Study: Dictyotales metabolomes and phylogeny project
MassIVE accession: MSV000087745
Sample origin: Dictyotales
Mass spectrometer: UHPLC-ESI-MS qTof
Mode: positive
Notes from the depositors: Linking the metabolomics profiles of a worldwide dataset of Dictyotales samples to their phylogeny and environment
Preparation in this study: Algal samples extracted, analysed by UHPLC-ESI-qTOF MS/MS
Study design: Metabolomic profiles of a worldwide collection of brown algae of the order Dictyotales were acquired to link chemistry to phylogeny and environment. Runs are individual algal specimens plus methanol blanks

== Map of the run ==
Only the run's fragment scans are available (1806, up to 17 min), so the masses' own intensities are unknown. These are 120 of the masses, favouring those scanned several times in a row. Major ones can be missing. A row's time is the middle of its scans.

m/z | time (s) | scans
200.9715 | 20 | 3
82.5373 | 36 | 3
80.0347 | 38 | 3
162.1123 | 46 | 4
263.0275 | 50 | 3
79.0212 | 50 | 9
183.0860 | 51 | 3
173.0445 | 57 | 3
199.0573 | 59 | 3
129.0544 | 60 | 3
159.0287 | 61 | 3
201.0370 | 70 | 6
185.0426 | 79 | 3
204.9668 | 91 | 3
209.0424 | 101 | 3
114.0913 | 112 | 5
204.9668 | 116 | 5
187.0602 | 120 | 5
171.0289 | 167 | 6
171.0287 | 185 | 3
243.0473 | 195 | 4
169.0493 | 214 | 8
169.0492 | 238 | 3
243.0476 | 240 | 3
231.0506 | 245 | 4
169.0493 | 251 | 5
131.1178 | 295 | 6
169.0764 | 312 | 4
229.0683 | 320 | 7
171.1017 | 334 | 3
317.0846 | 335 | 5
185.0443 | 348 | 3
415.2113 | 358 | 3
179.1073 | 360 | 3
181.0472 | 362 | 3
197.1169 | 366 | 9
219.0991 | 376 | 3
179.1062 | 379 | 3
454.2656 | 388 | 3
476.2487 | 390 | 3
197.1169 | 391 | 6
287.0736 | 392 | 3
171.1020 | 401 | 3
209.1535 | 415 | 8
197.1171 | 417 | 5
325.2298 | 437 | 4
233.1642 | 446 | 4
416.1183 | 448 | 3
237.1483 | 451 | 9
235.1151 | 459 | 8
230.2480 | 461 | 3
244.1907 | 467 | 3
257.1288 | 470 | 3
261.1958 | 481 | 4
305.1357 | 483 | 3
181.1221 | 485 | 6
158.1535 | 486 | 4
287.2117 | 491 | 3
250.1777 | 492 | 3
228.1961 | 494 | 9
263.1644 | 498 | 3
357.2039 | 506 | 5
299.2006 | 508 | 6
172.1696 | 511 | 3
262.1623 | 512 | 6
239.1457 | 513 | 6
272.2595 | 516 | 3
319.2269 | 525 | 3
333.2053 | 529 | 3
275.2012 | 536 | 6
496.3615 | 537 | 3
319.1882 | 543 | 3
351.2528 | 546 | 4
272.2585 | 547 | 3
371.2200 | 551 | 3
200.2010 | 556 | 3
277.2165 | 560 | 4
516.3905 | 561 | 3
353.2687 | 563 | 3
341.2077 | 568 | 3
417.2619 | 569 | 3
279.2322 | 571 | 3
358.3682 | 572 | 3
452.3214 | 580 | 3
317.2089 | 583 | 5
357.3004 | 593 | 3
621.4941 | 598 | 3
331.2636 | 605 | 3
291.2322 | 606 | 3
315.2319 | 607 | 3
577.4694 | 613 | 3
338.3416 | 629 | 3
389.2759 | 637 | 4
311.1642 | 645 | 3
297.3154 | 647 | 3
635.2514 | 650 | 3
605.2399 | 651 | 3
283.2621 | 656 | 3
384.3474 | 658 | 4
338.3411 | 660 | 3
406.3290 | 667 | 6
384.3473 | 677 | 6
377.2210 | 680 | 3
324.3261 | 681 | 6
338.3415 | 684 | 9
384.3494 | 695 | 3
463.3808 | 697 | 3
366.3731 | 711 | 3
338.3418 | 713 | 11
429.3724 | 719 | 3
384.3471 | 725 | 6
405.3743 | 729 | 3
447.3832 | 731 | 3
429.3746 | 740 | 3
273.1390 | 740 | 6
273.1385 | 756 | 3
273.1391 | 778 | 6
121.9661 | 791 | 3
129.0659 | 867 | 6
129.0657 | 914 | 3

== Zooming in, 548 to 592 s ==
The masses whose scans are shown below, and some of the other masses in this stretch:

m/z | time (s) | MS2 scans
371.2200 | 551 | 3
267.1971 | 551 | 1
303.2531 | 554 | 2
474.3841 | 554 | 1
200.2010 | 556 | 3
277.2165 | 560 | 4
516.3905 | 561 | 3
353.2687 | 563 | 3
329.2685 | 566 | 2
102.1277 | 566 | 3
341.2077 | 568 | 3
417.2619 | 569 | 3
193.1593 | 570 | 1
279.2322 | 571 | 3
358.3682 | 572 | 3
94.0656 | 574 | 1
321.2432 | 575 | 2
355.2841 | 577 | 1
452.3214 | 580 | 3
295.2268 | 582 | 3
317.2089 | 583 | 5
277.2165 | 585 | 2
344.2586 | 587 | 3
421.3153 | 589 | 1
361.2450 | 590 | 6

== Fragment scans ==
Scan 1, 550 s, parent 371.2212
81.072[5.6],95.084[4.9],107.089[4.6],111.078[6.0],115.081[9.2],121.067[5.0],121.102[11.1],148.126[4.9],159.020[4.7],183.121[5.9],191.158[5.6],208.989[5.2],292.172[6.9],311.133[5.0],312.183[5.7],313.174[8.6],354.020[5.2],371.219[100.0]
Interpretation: Best ion formula, uncertain: C23H31O4+.

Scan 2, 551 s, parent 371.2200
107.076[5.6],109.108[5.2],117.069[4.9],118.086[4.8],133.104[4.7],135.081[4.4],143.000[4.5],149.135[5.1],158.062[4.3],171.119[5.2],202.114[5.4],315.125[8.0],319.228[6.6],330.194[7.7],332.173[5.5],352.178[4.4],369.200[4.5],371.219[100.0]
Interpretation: Best ion formula, uncertain: C23H31O4+. A better scan would help confirm this.

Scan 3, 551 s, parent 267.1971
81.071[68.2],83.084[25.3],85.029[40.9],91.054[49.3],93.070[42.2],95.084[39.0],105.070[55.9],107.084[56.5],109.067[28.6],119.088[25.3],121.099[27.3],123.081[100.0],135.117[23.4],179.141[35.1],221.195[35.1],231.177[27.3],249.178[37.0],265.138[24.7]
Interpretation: Neutral losses: 2 H2O to 231.177. Fragments with one fitting formula: 135.117 C10H15+, 123.081 C8H11O+, 105.070 C8H9+, 93.070 C7H9+, 91.054 C7H7+, 85.029 C4H5O2+, 81.071 C6H9+. Commonly read as 91.054 (benzyl or tropylium), though other structures fit.

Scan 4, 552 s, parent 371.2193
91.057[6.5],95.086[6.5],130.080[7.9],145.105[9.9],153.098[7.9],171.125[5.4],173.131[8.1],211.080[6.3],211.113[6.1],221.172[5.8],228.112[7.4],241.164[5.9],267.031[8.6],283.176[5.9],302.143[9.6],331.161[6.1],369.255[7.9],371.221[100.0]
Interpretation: Best ion formula, uncertain: C23H31O4+. A better scan would help confirm this.

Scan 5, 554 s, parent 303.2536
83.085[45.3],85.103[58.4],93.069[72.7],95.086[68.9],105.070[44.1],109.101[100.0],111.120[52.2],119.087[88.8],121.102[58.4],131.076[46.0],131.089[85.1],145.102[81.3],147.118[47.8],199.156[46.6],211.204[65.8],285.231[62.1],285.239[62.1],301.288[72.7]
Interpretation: Best ion formula, uncertain: C17H35O4+.

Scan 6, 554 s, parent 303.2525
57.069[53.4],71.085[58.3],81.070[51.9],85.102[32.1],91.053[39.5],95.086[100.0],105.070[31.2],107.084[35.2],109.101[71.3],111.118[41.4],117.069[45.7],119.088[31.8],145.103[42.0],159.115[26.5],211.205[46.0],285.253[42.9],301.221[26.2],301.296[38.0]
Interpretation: A weak lead: MG 14:0, C17H34O4, [M+H]+. (p = 0.65).
Peaks: 211.205 C14H27O+ loss of C3H8O3; 117.069 C9H9+; 111.118 C8H15+ loss of C9H20O4; 109.101 C8H13+; 105.070 C8H9+; 95.086 C7H11+; 91.053 C7H7+; 85.102 C6H13+; 81.070 C6H9+; 71.085 C5H11+; 57.069 C4H9+

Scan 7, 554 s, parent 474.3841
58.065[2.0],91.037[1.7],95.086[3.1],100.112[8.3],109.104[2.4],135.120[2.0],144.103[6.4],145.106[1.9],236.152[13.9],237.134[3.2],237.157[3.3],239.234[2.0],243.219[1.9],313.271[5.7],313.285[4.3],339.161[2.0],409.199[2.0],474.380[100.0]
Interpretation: Fragments with one fitting formula: 144.103 C7H14NO2+, 100.112 C6H14N+, 95.086 C7H11+, 58.065 C3H8N+.

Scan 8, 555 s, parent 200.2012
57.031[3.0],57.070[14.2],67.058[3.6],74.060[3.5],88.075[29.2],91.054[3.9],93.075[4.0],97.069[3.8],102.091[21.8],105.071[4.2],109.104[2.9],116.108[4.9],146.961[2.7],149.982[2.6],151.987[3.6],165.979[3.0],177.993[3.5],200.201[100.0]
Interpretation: Ion C12H26NO+, likely [M+H]+ of C12H25NO; structure open. (p = 0.86).
Peaks: 200.201 C12H26NO+ precursor; 116.108 C6H14NO+ loss of C6H12; 102.091 C5H12NO+ loss of C7H14; 88.075 C4H10NO+ loss of C8H16; 74.060 C3H8NO+ loss of C9H18; 57.070 C4H9+ loss of C8H17NO
Possible structures for C12H25NO [M+H]+ (probability): Dodecanamide, CCCCCCCCCCCC(N)=O: 0.47; something else: 0.53

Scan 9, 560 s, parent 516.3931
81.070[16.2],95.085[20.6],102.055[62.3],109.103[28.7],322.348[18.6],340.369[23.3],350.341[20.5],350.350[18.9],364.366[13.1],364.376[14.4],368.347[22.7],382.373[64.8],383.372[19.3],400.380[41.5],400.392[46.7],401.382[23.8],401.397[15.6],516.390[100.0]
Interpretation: Fragments with one fitting formula: 102.055 C4H8NO2+, 95.085 C7H11+, 81.070 C6H9+.

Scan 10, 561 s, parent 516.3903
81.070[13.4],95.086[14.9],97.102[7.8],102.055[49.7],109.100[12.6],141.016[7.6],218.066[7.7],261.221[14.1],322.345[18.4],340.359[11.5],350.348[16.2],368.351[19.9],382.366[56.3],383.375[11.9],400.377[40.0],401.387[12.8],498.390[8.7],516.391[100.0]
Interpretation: Formula candidates: C28H54NO7+ 0.33. Neutral losses: C6H8O6 to 340.359. Fragments with one fitting formula: 109.100 C8H13+, 102.055 C4H8NO2+, 97.102 C7H13+, 95.086 C7H11+, 81.070 C6H9+.

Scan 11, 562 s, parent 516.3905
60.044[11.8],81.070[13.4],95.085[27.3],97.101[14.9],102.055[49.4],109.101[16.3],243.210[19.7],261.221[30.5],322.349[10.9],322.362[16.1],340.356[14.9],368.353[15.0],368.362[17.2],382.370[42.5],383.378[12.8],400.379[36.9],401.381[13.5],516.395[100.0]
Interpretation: Fragments with one fitting formula: 109.101 C8H13+, 102.055 C4H8NO2+, 97.101 C7H13+, 95.085 C7H11+, 81.070 C6H9+, 60.044 C2H6NO+.

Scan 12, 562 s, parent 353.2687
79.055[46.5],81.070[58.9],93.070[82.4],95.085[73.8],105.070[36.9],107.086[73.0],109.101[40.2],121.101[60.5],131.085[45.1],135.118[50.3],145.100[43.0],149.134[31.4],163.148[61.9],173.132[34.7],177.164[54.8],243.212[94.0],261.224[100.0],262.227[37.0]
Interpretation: Composition C21H37O4+; not identified further. (p = 1.00).
Peaks: 243.212 C18H27+; 177.164 C13H21+ loss of C8H16O4; 173.132 C13H17+; 163.148 C12H19+ loss of C9H18O4; 145.100 C11H13+; 135.118 C10H15+; 131.085 C10H11+; 121.101 C9H13+; 109.101 C8H13+; 107.086 C8H11+; 105.070 C8H9+; 95.085 C7H11+; 93.070 C7H9+; 81.070 C6H9+; 79.055 C6H7+

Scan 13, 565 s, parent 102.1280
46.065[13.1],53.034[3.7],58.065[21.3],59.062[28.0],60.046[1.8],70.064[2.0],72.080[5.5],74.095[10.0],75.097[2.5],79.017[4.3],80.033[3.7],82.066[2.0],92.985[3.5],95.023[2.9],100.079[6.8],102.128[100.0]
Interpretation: Composition C6H16N+; not identified further. A better scan would help confirm this.

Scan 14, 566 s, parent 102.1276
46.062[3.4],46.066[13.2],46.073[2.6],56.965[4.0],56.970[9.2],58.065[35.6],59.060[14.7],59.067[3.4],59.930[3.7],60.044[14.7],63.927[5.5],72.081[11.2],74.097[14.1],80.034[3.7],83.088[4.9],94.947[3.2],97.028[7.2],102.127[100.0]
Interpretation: Likely Triethylamine, CCN(CC)CC (C6H15N, [M+H]+). A better scan would help confirm this. (p = 0.78).
Peaks: 102.127 C6H16N+ precursor; 74.097 C4H12N+ loss of C2H4; 72.081 C4H10N+ loss of C2H6; 58.065 C3H8N+ loss of C3H8; 46.066 C2H8N+ loss of C4H8
Possible structures for C6H15N [M+H]+ (probability): Triethylamine, CCN(CC)CC: 0.78; something else: 0.22

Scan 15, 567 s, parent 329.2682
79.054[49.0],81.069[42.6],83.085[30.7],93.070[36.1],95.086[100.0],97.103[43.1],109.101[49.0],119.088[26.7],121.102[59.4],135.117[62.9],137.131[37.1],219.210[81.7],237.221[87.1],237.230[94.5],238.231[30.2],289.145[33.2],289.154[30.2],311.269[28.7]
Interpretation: A weak lead: MG 16:1, C19H36O4, [M+H]+. (p = 0.58).
Peaks: 237.221 C16H29O+ loss of C3H8O3; 219.210 C16H27+; 135.117 C10H15+; 121.102 C9H13+; 109.101 C8H13+; 95.086 C7H11+; 93.070 C7H9+; 83.085 C6H11+; 79.054 C6H7+

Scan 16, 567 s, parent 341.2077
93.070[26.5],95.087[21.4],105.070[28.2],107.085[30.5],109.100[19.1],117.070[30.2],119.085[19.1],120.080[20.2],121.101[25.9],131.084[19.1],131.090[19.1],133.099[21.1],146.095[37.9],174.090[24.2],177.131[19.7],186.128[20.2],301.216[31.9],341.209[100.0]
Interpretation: Best ion formula, uncertain: C17H29N2O5+. The call may need more than this one scan. (p = 0.52).
Peaks: 341.209 C17H29N2O5+ precursor; 186.128 C13H16N+; 174.090 C11H12NO+; 146.095 C10H12N+ loss of C7H17NO5; 121.101 C9H13+; 120.080 C8H10N+; 119.085 C9H11+; 117.070 C9H9+; 109.100 C8H13+; 107.085 C8H11+; 105.070 C8H9+; 93.070 C7H9+

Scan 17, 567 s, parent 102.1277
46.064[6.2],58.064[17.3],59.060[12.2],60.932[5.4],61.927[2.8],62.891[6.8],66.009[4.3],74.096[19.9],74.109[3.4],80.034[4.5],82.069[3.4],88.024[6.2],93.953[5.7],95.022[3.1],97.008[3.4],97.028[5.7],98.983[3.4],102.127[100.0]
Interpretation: Ion C6H16N+, likely [M+H]+ of C6H15N; structure open.

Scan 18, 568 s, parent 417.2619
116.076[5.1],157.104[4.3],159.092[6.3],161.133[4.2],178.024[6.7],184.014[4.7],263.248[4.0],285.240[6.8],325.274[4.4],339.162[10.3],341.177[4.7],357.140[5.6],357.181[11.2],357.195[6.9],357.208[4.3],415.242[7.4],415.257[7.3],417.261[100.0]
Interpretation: Fragments with one fitting formula: 161.133 C12H17+, 159.092 C10H11N2+. Commonly read as 159.092 (tryptophan immonium), though other structures fit.

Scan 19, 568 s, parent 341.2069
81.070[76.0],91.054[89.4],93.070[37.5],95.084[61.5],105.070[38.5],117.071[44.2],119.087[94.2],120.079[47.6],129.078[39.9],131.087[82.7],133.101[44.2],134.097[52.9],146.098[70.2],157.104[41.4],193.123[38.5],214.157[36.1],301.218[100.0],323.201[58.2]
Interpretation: Fragments with one fitting formula: 134.097 C9H12N+, 133.101 C10H13+, 117.071 C9H9+, 105.070 C8H9+, 93.070 C7H9+, 91.054 C7H7+, 81.070 C6H9+. Commonly read as 91.054 (benzyl or tropylium), though other structures fit.

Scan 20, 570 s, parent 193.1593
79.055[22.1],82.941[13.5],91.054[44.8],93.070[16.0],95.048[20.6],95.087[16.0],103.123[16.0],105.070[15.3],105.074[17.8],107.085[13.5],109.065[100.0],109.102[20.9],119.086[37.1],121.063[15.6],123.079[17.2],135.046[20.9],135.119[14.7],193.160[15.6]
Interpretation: Ion C13H21O+, likely [M+H]+ of C13H20O; structure open. (p = 0.70).
Peaks: 193.160 C13H21O+ precursor; 119.086 C9H11+ loss of C4H10O; 109.065 C7H9O+ loss of C6H12; 107.085 C8H11+ loss of C5H10O; 105.070 C8H9+ loss of C5H12O; 95.048 C6H7O+ loss of C7H14; 93.070 C7H9+ loss of C6H12O; 91.054 C7H7+ loss of C6H14O; 79.055 C6H7+ loss of C7H14O
Possible structures for C13H20O [M+H]+ (probability): CC1CCC(C(C)C)C2CC(=O)C=C12: 0.06; Damascone, CC=CC(=O)C1=C(C)CCCC1(C)C: 0.04; something else: 0.90

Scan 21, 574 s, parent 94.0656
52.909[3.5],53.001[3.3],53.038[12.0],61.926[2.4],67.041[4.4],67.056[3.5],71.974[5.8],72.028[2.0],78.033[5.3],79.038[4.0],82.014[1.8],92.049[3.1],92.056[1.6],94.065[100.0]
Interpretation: Composition C6H8N+; not identified further. A better scan would help confirm this.

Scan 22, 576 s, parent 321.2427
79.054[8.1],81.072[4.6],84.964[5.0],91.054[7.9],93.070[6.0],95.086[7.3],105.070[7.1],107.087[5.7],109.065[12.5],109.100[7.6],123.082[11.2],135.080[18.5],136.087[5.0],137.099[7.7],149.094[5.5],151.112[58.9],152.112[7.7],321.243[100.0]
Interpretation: Ion C20H33O3+, likely [M+H]+ of C20H32O3; structure open. (p = 0.84).
Peaks: 321.243 C20H33O3+ precursor; 151.112 C10H15O+ loss of C10H18O2; 135.080 C9H11O+ loss of C11H22O2; 109.065 C7H9O+; 105.070 C8H9+; 95.086 C7H11+; 93.070 C7H9+; 91.054 C7H7+; 79.054 C6H7+

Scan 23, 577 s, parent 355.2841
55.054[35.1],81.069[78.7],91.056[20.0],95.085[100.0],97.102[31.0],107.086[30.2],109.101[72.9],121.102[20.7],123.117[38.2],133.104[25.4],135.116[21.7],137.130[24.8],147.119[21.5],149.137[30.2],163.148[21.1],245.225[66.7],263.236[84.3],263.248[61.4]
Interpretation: Ion C21H39O4+, likely [M+H]+ of C21H38O4; structure open. (p = 0.92).
Peaks: 263.236 C18H31O+ loss of C3H8O3; 245.225 C18H29+; 163.148 C12H19+ loss of C9H20O4; 123.117 C9H15+; 121.102 C9H13+; 109.101 C8H13+; 107.086 C8H11+; 97.102 C7H13+; 95.085 C7H11+; 81.069 C6H9+; 55.054 C4H7+

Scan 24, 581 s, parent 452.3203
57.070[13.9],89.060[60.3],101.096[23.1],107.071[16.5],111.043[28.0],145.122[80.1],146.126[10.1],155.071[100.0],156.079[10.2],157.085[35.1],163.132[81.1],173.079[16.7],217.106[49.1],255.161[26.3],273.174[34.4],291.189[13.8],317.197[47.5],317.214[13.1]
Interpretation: [M+NH4]+ of C22H42O8; best candidate, uncertain: Bis[2-(2-butoxyethoxy)ethyl] hexandioate, CCCCOCCOCCOC(=O)CCCCC(=O)OCCOCCOCCCC. (p = 0.55).
Peaks: 217.106 C10H17O5+; 163.132 C8H19O3+; 157.085 C8H13O3+; 155.071 C8H11O3+; 145.122 C8H17O2+; 111.043 C6H7O2+; 107.071 C4H11O3+; 101.096 C6H13O+; 89.060 C4H9O2+; 57.070 C4H9+
Possible structures for C22H42O8 [M+NH4]+ (probability): Bis[2-(2-butoxyethoxy)ethyl] hexandioate, CCCCOCCOCCOC(=O)CCCCC(=O)OCCOCCOCCCC: 0.55; bis[2-(2-butoxyethoxy)ethyl] 2-propylpropanedioate, CCCCOCCOCCOC(=O)C(CCC)C(=O)OCCOCCOCCCC: 0.03; something else: 0.42

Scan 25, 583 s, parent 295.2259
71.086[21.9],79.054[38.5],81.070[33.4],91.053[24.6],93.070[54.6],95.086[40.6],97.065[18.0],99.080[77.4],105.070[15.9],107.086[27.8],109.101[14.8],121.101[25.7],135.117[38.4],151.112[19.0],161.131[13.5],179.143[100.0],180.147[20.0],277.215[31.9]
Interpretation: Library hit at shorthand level: FA 18:3;O | C18H30O3 | [M+H]+. The places of the oxygens and of any double bond are not determined.
Peaks: 277.215 C18H29O2+ loss of H2O; 179.143 C12H19O+ loss of C6H12O2; 161.131 C12H17+ loss of C6H14O3; 151.112 C10H15O+ loss of C8H16O2; 135.117 C10H15+ loss of C8H16O3; 121.101 C9H13+ loss of C9H18O3; 109.101 C8H13+ loss of C10H18O3; 107.086 C8H11+ loss of C10H20O3; 105.070 C8H9+ loss of C10H22O3; 99.080 C6H11O+ loss of C12H20O2; 97.065 C6H9O+ loss of C12H22O2; 95.086 C7H11+; 93.070 C7H9+; 91.053 C7H7+; 81.070 C6H9+; 79.054 C6H7+; 71.086 C5H11+

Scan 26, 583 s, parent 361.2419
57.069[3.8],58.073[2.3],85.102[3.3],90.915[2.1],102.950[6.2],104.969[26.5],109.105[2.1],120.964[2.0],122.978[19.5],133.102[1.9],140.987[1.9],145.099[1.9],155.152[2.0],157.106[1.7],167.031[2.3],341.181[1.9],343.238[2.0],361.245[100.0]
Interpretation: Fragments with one fitting formula: 85.102 C6H13+, 57.069 C4H9+.

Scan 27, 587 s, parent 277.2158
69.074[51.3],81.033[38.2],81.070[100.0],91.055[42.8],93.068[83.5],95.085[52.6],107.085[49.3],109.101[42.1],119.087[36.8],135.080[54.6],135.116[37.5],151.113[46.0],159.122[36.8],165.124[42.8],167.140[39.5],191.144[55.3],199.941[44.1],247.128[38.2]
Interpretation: Comes out with scan 25, and together they fit one molecule, C18H30O3, as [M+H]+ there and [M+H-H2O]+ here. The ion is then C18H29O2+.

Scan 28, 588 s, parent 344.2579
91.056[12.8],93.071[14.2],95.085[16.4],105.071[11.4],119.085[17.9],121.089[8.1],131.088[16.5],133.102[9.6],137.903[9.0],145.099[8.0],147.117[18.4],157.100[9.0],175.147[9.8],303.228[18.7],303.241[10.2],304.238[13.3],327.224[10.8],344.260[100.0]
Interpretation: Best ion formula, uncertain: C22H34NO2+.

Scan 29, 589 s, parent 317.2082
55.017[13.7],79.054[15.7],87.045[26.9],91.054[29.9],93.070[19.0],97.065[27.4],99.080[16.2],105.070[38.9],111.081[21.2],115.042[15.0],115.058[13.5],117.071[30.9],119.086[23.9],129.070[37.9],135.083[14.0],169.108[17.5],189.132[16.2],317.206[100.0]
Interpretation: Comes out with scan 25, and the two masses fit one molecule, C18H30O3, as [M+H]+ there and [M+Na]+ here. Going by this scan only: Fragments with one fitting formula: 119.086 C9H11+, 111.081 C7H11O+, 105.070 C8H9+, 93.070 C7H9+, 91.054 C7H7+, 79.054 C6H7+. Commonly read as 91.054 (benzyl or tropylium), though other structures fit.

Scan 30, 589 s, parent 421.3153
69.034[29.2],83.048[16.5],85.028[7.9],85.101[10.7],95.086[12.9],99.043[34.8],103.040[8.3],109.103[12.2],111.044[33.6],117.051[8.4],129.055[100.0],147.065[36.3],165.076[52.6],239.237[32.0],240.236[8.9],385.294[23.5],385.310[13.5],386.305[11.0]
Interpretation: Ion C22H45O7+, likely [M+H]+ of C22H44O7; structure open. (p = 0.95). Class: Fatty Acyls.
Peaks: 385.294 C22H41O5+ loss of 2 H2O; 239.237 C16H31O+ loss of C6H14O6; 165.076 C6H13O5+; 147.065 C6H11O4+; 129.055 C6H9O3+; 111.044 C6H7O2+; 103.040 C4H7O3+; 99.043 C5H7O2+; 95.086 C7H11+; 85.101 C6H13+; 85.028 C4H5O2+; 83.048 C5H7O+; 69.034 C4H5O+
Possible structures for C22H44O7 [M+H]+ (probability): 2,3,4,5,6-pentahydroxyhexyl hexadecanoate, CCCCCCCCCCCCCCCC(=O)OCC(O)C(O)C(O)C(O)CO: 0.20; CCCCCCCCCCCCCCCC(=O)OC(C(O)CO)C(O)C(O)CO: 0.10; CCCCCCCCCCCCCCCC(=O)OC(CO)C(O)C(O)C(O)CO: 0.05; something else: 0.65

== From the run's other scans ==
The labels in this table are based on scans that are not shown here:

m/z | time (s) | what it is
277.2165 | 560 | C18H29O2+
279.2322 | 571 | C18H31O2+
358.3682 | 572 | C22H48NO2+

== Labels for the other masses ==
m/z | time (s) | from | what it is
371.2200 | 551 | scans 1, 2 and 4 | tentatively C23H31O4+
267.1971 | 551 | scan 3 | unknown
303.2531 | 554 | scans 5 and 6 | tentatively MG 14:0, C17H34O4 [M+H]+
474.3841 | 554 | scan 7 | unknown
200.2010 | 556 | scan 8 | probably C12H25NO [M+H]+
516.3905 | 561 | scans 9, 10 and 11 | unknown
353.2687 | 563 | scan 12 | C21H37O4+
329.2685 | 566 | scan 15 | tentatively MG 16:1, C19H36O4 [M+H]+
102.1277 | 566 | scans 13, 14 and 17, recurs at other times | likely Triethylamine, C6H15N [M+H]+, usually a lab contaminant (perhaps background, or a peak's tail)
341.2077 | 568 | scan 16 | tentatively C17H29N2O5+
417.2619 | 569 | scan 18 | unknown
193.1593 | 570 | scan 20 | probably C13H20O [M+H]+
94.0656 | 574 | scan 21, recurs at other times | probably C6H8N+ (perhaps background, or a peak's tail)
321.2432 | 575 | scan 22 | probably C20H32O3 [M+H]+
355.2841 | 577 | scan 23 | probably C21H38O4 [M+H]+
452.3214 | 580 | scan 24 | tentatively Bis[2-(2-butoxyethoxy)ethyl] hexandioate, C22H42O8 [M+NH4]+, usually a lab contaminant
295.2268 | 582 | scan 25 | putatively FA 18:3;O, C18H30O3 [M+H]+
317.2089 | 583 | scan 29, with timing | probably [M+Na]+ of the molecule that gives 295.2268 (putatively FA 18:3;O)
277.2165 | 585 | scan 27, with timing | probably [M+H-H2O]+ of the molecule that gives 295.2268 (putatively FA 18:3;O)
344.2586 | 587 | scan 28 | tentatively C22H34NO2+
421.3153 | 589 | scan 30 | probably C22H44O7 [M+H]+
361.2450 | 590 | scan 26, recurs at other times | unknown (perhaps background, or a peak's tail)

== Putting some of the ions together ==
- At 582 s, 3 masses probably come from one molecule, putatively FA 18:3;O (C18H30O3): 295.2268 [M+H]+, 317.2089 [M+Na]+ and 277.2165 [M+H-H2O]+.